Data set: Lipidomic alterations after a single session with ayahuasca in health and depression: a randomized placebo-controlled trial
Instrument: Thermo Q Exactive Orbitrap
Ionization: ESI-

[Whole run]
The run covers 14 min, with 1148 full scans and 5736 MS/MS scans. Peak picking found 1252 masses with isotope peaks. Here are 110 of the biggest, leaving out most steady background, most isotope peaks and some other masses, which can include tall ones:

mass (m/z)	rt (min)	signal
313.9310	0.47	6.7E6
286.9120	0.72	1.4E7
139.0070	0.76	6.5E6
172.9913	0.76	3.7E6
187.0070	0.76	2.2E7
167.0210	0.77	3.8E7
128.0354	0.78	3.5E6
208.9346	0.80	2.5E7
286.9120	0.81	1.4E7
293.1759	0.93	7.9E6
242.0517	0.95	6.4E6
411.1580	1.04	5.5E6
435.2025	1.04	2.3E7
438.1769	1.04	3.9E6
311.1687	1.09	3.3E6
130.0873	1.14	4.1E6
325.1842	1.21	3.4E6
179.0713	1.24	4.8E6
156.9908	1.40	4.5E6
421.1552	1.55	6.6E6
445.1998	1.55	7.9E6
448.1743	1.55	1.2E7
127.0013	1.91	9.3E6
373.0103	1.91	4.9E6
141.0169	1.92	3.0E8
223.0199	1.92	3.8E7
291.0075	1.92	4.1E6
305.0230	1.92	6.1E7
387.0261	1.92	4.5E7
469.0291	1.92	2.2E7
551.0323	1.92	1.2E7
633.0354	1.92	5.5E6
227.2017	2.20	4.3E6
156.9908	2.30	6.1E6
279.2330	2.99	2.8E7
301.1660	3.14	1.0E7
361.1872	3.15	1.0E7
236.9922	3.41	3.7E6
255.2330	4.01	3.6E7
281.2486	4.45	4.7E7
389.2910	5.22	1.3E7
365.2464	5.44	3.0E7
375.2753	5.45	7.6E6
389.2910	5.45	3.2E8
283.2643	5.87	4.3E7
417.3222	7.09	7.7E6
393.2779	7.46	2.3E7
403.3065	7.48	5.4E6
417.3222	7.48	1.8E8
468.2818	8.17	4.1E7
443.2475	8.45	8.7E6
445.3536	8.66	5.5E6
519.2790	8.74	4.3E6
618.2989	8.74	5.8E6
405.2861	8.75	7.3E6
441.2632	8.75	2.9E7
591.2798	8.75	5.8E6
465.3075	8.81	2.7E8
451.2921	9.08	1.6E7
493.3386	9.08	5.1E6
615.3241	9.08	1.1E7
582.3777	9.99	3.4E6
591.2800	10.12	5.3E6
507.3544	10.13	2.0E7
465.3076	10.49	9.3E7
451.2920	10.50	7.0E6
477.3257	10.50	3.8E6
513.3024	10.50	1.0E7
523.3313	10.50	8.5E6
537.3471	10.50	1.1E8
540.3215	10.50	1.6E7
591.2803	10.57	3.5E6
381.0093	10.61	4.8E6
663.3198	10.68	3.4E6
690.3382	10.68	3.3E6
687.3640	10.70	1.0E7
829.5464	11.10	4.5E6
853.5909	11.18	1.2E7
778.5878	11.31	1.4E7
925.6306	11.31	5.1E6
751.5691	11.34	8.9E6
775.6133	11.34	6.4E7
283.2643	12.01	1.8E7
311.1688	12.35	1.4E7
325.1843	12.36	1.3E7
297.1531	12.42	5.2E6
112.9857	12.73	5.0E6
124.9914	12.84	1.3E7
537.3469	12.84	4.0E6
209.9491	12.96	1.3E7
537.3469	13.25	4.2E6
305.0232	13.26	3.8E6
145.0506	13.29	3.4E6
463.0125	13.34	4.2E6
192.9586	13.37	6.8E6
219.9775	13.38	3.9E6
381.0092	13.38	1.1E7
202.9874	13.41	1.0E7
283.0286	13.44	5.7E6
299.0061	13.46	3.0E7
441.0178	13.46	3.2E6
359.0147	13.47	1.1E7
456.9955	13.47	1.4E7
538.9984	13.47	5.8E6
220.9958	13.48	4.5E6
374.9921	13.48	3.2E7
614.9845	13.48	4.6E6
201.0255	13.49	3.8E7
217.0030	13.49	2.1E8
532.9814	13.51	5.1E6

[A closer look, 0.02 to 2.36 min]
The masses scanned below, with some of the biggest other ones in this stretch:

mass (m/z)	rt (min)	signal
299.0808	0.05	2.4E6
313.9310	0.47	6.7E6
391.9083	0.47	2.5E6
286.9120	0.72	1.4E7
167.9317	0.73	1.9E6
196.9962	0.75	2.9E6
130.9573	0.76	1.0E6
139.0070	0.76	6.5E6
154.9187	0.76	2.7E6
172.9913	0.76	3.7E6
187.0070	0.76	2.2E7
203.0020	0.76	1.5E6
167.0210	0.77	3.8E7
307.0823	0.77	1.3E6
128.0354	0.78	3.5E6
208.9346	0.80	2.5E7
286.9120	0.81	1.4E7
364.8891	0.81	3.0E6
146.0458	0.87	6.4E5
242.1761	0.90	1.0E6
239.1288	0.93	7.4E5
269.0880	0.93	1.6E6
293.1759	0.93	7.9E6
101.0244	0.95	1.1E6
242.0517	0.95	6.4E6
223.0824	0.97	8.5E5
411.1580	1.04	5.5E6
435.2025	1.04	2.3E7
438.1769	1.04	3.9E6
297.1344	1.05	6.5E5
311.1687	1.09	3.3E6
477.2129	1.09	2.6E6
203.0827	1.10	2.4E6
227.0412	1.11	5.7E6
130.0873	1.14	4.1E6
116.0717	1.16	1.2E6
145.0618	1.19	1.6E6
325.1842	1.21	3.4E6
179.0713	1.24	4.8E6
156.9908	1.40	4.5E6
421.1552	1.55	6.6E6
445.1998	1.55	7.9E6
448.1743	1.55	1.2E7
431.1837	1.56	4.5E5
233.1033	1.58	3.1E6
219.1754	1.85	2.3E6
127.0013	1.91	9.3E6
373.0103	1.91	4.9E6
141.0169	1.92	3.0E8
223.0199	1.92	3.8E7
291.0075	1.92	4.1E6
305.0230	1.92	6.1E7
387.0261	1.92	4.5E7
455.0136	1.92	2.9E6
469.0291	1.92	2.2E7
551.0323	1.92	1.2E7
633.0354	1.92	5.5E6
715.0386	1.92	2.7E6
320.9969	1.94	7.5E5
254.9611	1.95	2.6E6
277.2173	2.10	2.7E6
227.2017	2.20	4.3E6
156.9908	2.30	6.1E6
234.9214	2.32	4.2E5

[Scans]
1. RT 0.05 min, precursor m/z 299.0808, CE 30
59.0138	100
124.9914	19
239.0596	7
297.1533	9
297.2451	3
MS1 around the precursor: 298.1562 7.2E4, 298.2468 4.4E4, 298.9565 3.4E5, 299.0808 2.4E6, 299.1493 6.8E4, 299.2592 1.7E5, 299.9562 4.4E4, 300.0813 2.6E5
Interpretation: Formula only (level 4): ion C10H19O8S-; adduct uncertain.
Annotated peaks:
- 239.0596 C8H15O6S- loss of C2H4O2
- 124.9914 C2H5O4S-
- 59.0138 C2H3O2-

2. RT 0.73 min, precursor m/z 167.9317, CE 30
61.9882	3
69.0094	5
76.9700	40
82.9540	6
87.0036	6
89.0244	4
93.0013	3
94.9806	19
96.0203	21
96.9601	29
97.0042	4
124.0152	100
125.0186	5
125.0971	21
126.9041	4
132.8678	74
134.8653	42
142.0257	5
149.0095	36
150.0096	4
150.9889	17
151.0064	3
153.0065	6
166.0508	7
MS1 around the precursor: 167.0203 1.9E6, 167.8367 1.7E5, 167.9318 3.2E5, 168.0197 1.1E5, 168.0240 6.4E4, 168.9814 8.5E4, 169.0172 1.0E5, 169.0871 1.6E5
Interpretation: Not annotated. The spectrum may be mixed.

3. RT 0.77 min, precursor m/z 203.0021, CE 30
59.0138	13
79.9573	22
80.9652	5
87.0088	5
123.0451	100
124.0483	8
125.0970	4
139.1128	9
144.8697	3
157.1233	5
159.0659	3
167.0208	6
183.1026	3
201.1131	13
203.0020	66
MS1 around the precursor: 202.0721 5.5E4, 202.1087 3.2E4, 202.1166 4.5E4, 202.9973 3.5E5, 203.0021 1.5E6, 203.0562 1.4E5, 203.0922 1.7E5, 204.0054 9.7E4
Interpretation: Composition C7H7O5S-; not identified further. (p = 1.00).
Annotated peaks:
- 203.0020 precursor
- 123.0451 C7H7O2- loss of SO3
- 87.0088 C3H3O3-
- 80.9652 HO3S-
- 59.0138 C2H3O2-

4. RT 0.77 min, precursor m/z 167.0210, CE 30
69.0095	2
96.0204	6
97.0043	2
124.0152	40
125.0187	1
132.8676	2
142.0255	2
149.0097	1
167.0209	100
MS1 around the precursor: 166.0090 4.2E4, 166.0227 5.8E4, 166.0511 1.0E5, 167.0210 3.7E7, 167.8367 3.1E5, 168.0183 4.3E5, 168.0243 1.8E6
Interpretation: Neutral formula C5H4N4O3 ([M-H]-); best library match Uric acid, SMILES O=c1[nH]c(=O)c2[nH]c(=O)[nH]c2[nH]1. A positional isomer or stereoisomer could give the same spectrum.
Annotated peaks:
- 167.0209 precursor
- 124.0152 C4H2N3O2- loss of HNCO
- 97.0043 C3HN2O2- loss of C2H2N2O
- 96.0204 C3H2N3O- loss of C2HNO2
- 69.0095 C2HN2O- loss of C3H2N2O2

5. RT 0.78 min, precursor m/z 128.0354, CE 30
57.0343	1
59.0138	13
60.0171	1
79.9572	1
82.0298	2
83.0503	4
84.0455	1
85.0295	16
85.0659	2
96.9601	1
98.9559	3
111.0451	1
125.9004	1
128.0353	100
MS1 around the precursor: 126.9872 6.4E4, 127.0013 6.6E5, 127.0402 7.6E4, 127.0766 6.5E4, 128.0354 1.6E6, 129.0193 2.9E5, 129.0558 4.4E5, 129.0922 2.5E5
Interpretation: Composition C5H6NO3-; not identified further. (p = 1.00).
Annotated peaks:
- 128.0353 precursor
- 85.0295 C4H5O2- loss of HNCO
- 84.0455 C4H6NO- loss of CO2
- 82.0298 C4H4NO- loss of CH2O2
- 59.0138 C2H3O2- loss of C3H3NO
- 57.0343 C3H5O- loss of C2HNO2

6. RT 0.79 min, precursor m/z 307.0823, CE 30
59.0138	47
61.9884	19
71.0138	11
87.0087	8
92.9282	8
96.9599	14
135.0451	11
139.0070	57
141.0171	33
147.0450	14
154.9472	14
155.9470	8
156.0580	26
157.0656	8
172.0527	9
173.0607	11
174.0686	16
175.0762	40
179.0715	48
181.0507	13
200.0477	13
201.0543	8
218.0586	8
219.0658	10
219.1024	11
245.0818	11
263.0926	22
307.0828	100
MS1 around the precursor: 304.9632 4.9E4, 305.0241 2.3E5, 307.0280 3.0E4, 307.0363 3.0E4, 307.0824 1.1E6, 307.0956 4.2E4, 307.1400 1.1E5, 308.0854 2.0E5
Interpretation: Composition C15H15O7-; not identified further. (p = 0.93).
Annotated peaks:
- 307.0828 precursor
- 263.0926 C14H15O5- loss of CO2
- 245.0818 C14H13O4- loss of CH2O3
- 219.1024 C13H15O3- loss of C2O4
- 219.0658 C12H11O4- loss of C3H4O3
- 218.0586 C12H10O4-•
- 200.0477 C12H8O3-•
- 181.0507 C9H9O4-
- 179.0715 C10H11O3-
- 175.0762 C11H11O2-
- 174.0686 C11H10O2-•
- 173.0607 C11H9O2-
- 172.0527 C11H8O2-•
- 157.0656 C11H9O-
- 156.0580 C11H8O-•
- 147.0450 C9H7O2-
- 135.0451 C8H7O2-
- 87.0087 C3H3O3-
- 71.0138 C3H3O2-
- 59.0138 C2H3O2-

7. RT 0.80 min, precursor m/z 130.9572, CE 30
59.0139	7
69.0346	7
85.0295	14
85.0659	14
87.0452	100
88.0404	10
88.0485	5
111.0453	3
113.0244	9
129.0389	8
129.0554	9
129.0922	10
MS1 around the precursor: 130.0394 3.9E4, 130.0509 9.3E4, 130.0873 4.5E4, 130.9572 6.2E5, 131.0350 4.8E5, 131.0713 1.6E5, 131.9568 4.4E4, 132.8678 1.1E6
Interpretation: No annotation. The spectrum may be mixed.

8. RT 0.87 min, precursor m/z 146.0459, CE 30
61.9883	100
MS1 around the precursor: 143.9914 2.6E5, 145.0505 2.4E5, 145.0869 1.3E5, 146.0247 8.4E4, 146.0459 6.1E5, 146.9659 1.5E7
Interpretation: Composition C5H8NO4-; not identified further. (p = 1.00)

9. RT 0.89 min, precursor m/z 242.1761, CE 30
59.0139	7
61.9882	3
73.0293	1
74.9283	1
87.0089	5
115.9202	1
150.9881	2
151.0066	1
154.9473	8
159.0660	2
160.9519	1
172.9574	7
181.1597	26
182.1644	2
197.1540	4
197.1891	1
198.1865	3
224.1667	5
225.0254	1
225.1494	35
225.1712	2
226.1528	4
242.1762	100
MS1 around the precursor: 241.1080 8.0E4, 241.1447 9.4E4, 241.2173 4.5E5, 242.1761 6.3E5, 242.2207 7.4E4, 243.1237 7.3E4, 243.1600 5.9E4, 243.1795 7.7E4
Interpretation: Composition C13H24NO3-; not identified further. (p = 0.95).
Annotated peaks:
- 242.1762 precursor
- 225.1494 C13H21O3- loss of NH3
- 198.1865 C12H24NO- loss of CO2
- 197.1540 C12H21O2- loss of CH3NO
- 181.1597 C12H21O- loss of CH3NO2
- 87.0089 C3H3O3-
- 59.0139 C2H3O2-

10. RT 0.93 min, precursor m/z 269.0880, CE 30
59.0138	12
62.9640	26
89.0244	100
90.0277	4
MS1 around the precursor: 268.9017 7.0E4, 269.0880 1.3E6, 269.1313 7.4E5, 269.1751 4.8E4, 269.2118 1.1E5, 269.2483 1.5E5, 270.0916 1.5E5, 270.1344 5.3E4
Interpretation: Composition C9H17O9-; not identified further. (p = 0.99).
Annotated peaks:
- 89.0244 C3H5O3-
- 59.0138 C2H3O2-

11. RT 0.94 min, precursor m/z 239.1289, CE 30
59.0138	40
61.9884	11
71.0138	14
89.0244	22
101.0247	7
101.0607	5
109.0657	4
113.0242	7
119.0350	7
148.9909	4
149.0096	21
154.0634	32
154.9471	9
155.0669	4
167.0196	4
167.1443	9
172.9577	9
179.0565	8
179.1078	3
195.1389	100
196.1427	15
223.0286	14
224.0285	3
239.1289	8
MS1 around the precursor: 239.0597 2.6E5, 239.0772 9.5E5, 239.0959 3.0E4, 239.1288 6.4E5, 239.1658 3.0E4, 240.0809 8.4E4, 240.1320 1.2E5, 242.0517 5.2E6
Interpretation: Composition C13H19O4-; not identified further. (p = 0.98).
Annotated peaks:
- 239.1289 precursor
- 195.1389 C12H19O2- loss of CO2
- 167.1443 C11H19O- loss of C2O3
- 154.0634 C8H10O3-•
- 119.0350 C4H7O4-
- 113.0242 C5H5O3-
- 101.0607 C5H9O2-
- 101.0247 C4H5O3-
- 89.0244 C3H5O3-
- 71.0138 C3H3O2-
- 59.0138 C2H3O2-

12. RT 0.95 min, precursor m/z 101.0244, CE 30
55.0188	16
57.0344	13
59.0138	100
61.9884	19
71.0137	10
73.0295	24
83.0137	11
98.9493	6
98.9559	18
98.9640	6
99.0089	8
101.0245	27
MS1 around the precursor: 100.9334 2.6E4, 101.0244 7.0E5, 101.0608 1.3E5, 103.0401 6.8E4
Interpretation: Composition C4H5O3-; not identified further. (p = 1.00).
Annotated peaks:
- 101.0245 precursor
- 83.0137 C4H3O2- loss of H2O
- 73.0295 C3H5O2- loss of CO
- 71.0137 C3H3O2- loss of CH2O
- 59.0138 C2H3O2- loss of C2H2O
- 57.0344 C3H5O- loss of CO2
- 55.0188 C3H3O- loss of CH2O2

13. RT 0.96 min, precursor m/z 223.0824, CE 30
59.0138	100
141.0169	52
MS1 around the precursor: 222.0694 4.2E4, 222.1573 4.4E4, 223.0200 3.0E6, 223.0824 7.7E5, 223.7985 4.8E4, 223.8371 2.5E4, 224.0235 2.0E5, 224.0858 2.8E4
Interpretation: Composition C8H15O7-; not identified further. (p = 1.00).
Candidates for C6H12O5 [M+CH3COO]-, with the chance of each:
- Rhamnose, CC1OC(O)C(O)C(O)C1O: 0.48
- 1,5-anhydro-glucitol, OCC1OCC(O)C(O)C1O: 0.08
- none of these: 0.44
Annotated peaks:
- 59.0138 C2H3O2-

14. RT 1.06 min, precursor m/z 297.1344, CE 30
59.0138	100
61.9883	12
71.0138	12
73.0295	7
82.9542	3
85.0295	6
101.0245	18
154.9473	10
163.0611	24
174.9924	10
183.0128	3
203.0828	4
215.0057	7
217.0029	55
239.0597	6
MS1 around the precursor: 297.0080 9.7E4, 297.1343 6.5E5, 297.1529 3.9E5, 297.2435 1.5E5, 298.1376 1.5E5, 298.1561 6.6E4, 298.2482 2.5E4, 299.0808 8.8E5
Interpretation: Composition C15H21O6-; not identified further. (p = 0.97).
Annotated peaks:
- 163.0611 C6H11O5-
- 101.0245 C4H5O3-
- 85.0295 C4H5O2-
- 73.0295 C3H5O2-
- 71.0138 C3H3O2-
- 59.0138 C2H3O2-

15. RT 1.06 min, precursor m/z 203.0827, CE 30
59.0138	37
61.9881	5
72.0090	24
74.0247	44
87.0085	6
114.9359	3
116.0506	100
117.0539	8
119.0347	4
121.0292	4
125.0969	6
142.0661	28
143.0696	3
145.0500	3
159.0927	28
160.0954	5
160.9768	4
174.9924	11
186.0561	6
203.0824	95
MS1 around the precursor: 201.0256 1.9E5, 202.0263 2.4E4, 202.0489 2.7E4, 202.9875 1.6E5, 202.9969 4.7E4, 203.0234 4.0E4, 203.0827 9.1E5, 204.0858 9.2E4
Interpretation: Formula C11H12N2O2, ion [M-H]-. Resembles Tryptophan (c12ccccc1[nH]cc2CC(N)C(=O)O) but not peak for peak; possibly an isomer. Class: Organoheterocyclic compounds > Indoles and derivatives.
Annotated peaks:
- 203.0824 precursor
- 186.0561 C11H8NO2- loss of NH3
- 159.0927 C10H11N2- loss of CO2
- 142.0661 C10H8N- loss of CH3NO2
- 116.0506 C8H6N- loss of C3H5NO2
- 74.0247 C2H4NO2-
- 72.0090 C2H2NO2-

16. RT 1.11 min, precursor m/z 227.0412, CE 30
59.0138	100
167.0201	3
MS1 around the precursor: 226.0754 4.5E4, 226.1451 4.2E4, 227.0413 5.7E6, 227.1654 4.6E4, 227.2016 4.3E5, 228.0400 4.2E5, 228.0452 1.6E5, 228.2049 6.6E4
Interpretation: By mass alone: 59.0138 C2H3O2-. Ranked ion formulas (unconfirmed): C6H11O9-, score 0.86. If right, neutral C6H12O9, [M-H]-.

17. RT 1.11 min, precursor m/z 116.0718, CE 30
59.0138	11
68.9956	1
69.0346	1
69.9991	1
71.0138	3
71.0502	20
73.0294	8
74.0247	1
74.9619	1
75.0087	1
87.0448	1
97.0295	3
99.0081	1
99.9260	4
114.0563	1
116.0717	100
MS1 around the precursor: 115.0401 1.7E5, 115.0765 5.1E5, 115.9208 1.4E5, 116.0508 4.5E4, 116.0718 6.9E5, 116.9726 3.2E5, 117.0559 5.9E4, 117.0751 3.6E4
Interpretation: C5H10NO2-; most likely C5H11NO2 as [M-H]-. No structure assigned. (p = 0.97).
Annotated peaks:
- 116.0717 precursor
- 87.0448 C4H7O2- loss of CH3N
- 74.0247 C2H4NO2- loss of C3H6
- 73.0294 C3H5O2- loss of C2H5N
- 71.0502 C4H7O- loss of CH3NO
- 71.0138 C3H3O2- loss of C2H7N
- 59.0138 C2H3O2- loss of C3H7N

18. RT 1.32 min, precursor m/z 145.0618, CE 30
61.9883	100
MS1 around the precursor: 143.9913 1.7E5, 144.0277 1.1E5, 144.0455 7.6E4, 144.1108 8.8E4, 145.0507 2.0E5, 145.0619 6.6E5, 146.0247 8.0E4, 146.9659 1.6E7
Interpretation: Composition C5H9N2O3-; not identified further. (p = 1.00)

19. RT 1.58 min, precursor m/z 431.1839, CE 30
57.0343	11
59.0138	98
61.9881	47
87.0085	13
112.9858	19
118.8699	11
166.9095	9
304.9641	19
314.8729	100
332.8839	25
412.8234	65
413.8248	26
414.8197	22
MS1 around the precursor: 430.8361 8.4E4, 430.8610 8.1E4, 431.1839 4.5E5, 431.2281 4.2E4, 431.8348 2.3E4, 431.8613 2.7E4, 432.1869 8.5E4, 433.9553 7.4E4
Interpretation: By mass alone: 87.0085 C3H3O3-, 59.0138 C2H3O2-, 57.0343 C3H5O-.

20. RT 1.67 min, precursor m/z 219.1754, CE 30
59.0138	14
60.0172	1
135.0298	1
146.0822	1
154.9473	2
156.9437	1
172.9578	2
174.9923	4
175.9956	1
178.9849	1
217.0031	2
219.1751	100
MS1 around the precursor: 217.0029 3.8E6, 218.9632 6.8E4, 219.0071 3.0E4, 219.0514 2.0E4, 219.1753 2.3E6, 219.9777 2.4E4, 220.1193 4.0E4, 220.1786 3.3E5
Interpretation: Unknown.

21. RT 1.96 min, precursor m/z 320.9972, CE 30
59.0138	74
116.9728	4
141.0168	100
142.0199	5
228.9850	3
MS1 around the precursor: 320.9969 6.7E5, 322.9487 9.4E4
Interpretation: Reads as salt cluster ion (C6H12O10PNa2-). (p = 0.96)

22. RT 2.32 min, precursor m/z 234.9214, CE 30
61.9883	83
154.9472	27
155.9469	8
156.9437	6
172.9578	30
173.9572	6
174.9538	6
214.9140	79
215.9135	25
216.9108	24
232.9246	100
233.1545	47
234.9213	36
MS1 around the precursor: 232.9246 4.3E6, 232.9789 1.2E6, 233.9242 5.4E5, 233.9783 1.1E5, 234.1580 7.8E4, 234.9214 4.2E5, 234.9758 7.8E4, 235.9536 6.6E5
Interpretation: Reads as inorganic or metal-containing ion. (p = 0.80)

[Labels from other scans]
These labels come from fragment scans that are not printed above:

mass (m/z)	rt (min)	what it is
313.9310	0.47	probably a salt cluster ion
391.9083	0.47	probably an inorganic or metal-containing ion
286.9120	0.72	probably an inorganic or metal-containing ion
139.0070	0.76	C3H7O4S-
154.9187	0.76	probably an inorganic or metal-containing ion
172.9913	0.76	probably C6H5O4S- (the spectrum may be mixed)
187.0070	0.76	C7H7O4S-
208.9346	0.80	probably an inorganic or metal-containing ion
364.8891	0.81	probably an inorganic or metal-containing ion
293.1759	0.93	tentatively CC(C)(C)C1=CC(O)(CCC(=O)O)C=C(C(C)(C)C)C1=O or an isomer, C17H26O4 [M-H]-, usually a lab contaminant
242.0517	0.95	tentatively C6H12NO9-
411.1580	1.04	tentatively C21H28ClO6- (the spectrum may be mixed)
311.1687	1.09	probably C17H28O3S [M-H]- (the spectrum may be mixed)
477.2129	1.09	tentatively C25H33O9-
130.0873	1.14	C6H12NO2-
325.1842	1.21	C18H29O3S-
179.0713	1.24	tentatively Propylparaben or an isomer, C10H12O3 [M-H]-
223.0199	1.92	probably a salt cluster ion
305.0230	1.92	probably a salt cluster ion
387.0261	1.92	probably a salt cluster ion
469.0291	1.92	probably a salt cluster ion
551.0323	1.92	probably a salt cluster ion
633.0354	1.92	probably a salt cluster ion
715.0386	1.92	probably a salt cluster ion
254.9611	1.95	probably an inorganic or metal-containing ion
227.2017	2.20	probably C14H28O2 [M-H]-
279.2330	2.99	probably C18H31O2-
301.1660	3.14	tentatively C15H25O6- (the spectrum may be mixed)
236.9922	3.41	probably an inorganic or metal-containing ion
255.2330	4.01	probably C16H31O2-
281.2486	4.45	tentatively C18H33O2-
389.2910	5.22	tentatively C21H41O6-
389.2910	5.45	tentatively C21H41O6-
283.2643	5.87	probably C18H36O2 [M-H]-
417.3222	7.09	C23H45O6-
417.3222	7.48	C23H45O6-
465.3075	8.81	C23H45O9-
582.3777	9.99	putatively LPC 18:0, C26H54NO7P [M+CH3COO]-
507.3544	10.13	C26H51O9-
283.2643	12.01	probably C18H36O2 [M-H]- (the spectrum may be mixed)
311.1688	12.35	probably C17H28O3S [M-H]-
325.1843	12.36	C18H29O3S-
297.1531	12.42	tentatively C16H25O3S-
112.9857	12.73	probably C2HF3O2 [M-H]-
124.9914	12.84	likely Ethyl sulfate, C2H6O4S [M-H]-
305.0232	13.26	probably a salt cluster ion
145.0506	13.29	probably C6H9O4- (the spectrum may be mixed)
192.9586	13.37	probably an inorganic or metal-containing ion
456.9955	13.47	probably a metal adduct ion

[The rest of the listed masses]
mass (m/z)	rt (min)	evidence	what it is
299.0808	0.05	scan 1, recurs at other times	C10H19O8S- (perhaps background, or a peak's tail)
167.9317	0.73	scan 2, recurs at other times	no label (perhaps background, or a peak's tail)
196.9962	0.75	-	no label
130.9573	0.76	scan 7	no label
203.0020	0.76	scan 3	C7H7O5S-
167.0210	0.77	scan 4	putatively Uric acid, C5H4N4O3 [M-H]-
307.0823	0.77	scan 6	C15H15O7-
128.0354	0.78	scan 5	C5H6NO3-
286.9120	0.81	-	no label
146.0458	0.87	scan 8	C5H8NO4-
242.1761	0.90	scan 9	C13H24NO3-
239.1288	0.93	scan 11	C13H19O4-
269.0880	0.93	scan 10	C9H17O9-
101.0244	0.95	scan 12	C4H5O3-
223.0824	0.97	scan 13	C8H15O7-
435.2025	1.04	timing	probably [M+CH3COO]- of the molecule that gives 411.1580 (tentatively C21H28O6)
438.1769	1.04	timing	probably [M+NO3]- of the molecule that gives 411.1580 (tentatively C21H28O6)
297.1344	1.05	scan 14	C15H21O6-
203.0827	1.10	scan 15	tentatively Tryptophan or an isomer, C11H12N2O2 [M-H]-
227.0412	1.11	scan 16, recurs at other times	no label (perhaps background, or a peak's tail)
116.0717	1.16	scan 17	probably C5H11NO2 [M-H]-
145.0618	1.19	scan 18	C5H9N2O3-
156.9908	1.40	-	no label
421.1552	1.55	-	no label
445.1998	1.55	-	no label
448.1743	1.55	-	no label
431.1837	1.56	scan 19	no label
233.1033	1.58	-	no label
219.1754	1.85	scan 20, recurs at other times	no label (perhaps background, or a peak's tail)
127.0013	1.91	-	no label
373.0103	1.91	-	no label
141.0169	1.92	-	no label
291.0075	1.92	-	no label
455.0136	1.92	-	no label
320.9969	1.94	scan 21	probably a salt cluster ion
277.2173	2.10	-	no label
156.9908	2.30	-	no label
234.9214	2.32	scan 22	probably an inorganic or metal-containing ion
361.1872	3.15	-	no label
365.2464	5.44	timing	probably [M+Cl]- of the molecule that gives 389.2910 (tentatively C19H38O4)
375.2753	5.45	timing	probably [M+HCOO]- of the molecule that gives 389.2910 (tentatively C19H38O4)
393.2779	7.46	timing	probably [M+Cl]- of the molecule that gives 417.3222 (C21H42O4)
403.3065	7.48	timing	probably [M+HCOO]- of the molecule that gives 417.3222 (C21H42O4)
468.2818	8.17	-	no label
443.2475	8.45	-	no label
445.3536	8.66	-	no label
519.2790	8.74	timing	probably [M+CF3COO]- of the molecule that gives 465.3075 (C21H42O7)
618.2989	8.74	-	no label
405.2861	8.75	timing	probably [M-H]- of the molecule that gives 465.3075 (C21H42O7)
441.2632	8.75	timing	probably [M+Cl]- of the molecule that gives 465.3075 (C21H42O7)
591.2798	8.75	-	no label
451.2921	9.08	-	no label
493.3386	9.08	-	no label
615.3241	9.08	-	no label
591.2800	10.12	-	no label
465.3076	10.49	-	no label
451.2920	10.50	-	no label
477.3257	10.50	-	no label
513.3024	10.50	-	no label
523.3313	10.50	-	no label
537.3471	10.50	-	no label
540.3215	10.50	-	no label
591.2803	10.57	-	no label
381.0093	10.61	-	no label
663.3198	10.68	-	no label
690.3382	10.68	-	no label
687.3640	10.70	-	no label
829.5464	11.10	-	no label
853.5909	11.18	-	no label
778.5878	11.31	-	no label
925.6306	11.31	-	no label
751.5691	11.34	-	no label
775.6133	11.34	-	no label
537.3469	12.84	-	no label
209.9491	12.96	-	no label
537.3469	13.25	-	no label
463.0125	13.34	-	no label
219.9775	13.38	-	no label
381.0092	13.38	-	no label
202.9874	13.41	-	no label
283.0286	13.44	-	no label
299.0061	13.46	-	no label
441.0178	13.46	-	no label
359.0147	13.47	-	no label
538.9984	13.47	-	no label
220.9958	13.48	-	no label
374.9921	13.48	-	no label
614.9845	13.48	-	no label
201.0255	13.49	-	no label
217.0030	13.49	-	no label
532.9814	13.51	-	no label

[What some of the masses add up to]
- At 1.04 min, 3 masses probably come from one molecule, C21H28O6: 411.1580 [M+Cl]-, 435.2025 [M+CH3COO]- and 438.1769 [M+NO3]-.
- At 5.45 min, 3 masses probably come from one molecule, C19H38O4: 389.2910 [M+CH3COO]-, 375.2753 [M+HCOO]- and 365.2464 [M+Cl]-.
- At 7.48 min, 3 masses probably come from one molecule, C21H42O4: 417.3222 [M+CH3COO]-, 403.3065 [M+HCOO]- and 393.2779 [M+Cl]-.
- At 8.81 min, 4 masses probably come from one molecule, C21H42O7: 465.3075 [M+CH3COO]-, 405.2861 [M-H]-, 441.2632 [M+Cl]- and 519.2790 [M+CF3COO]-.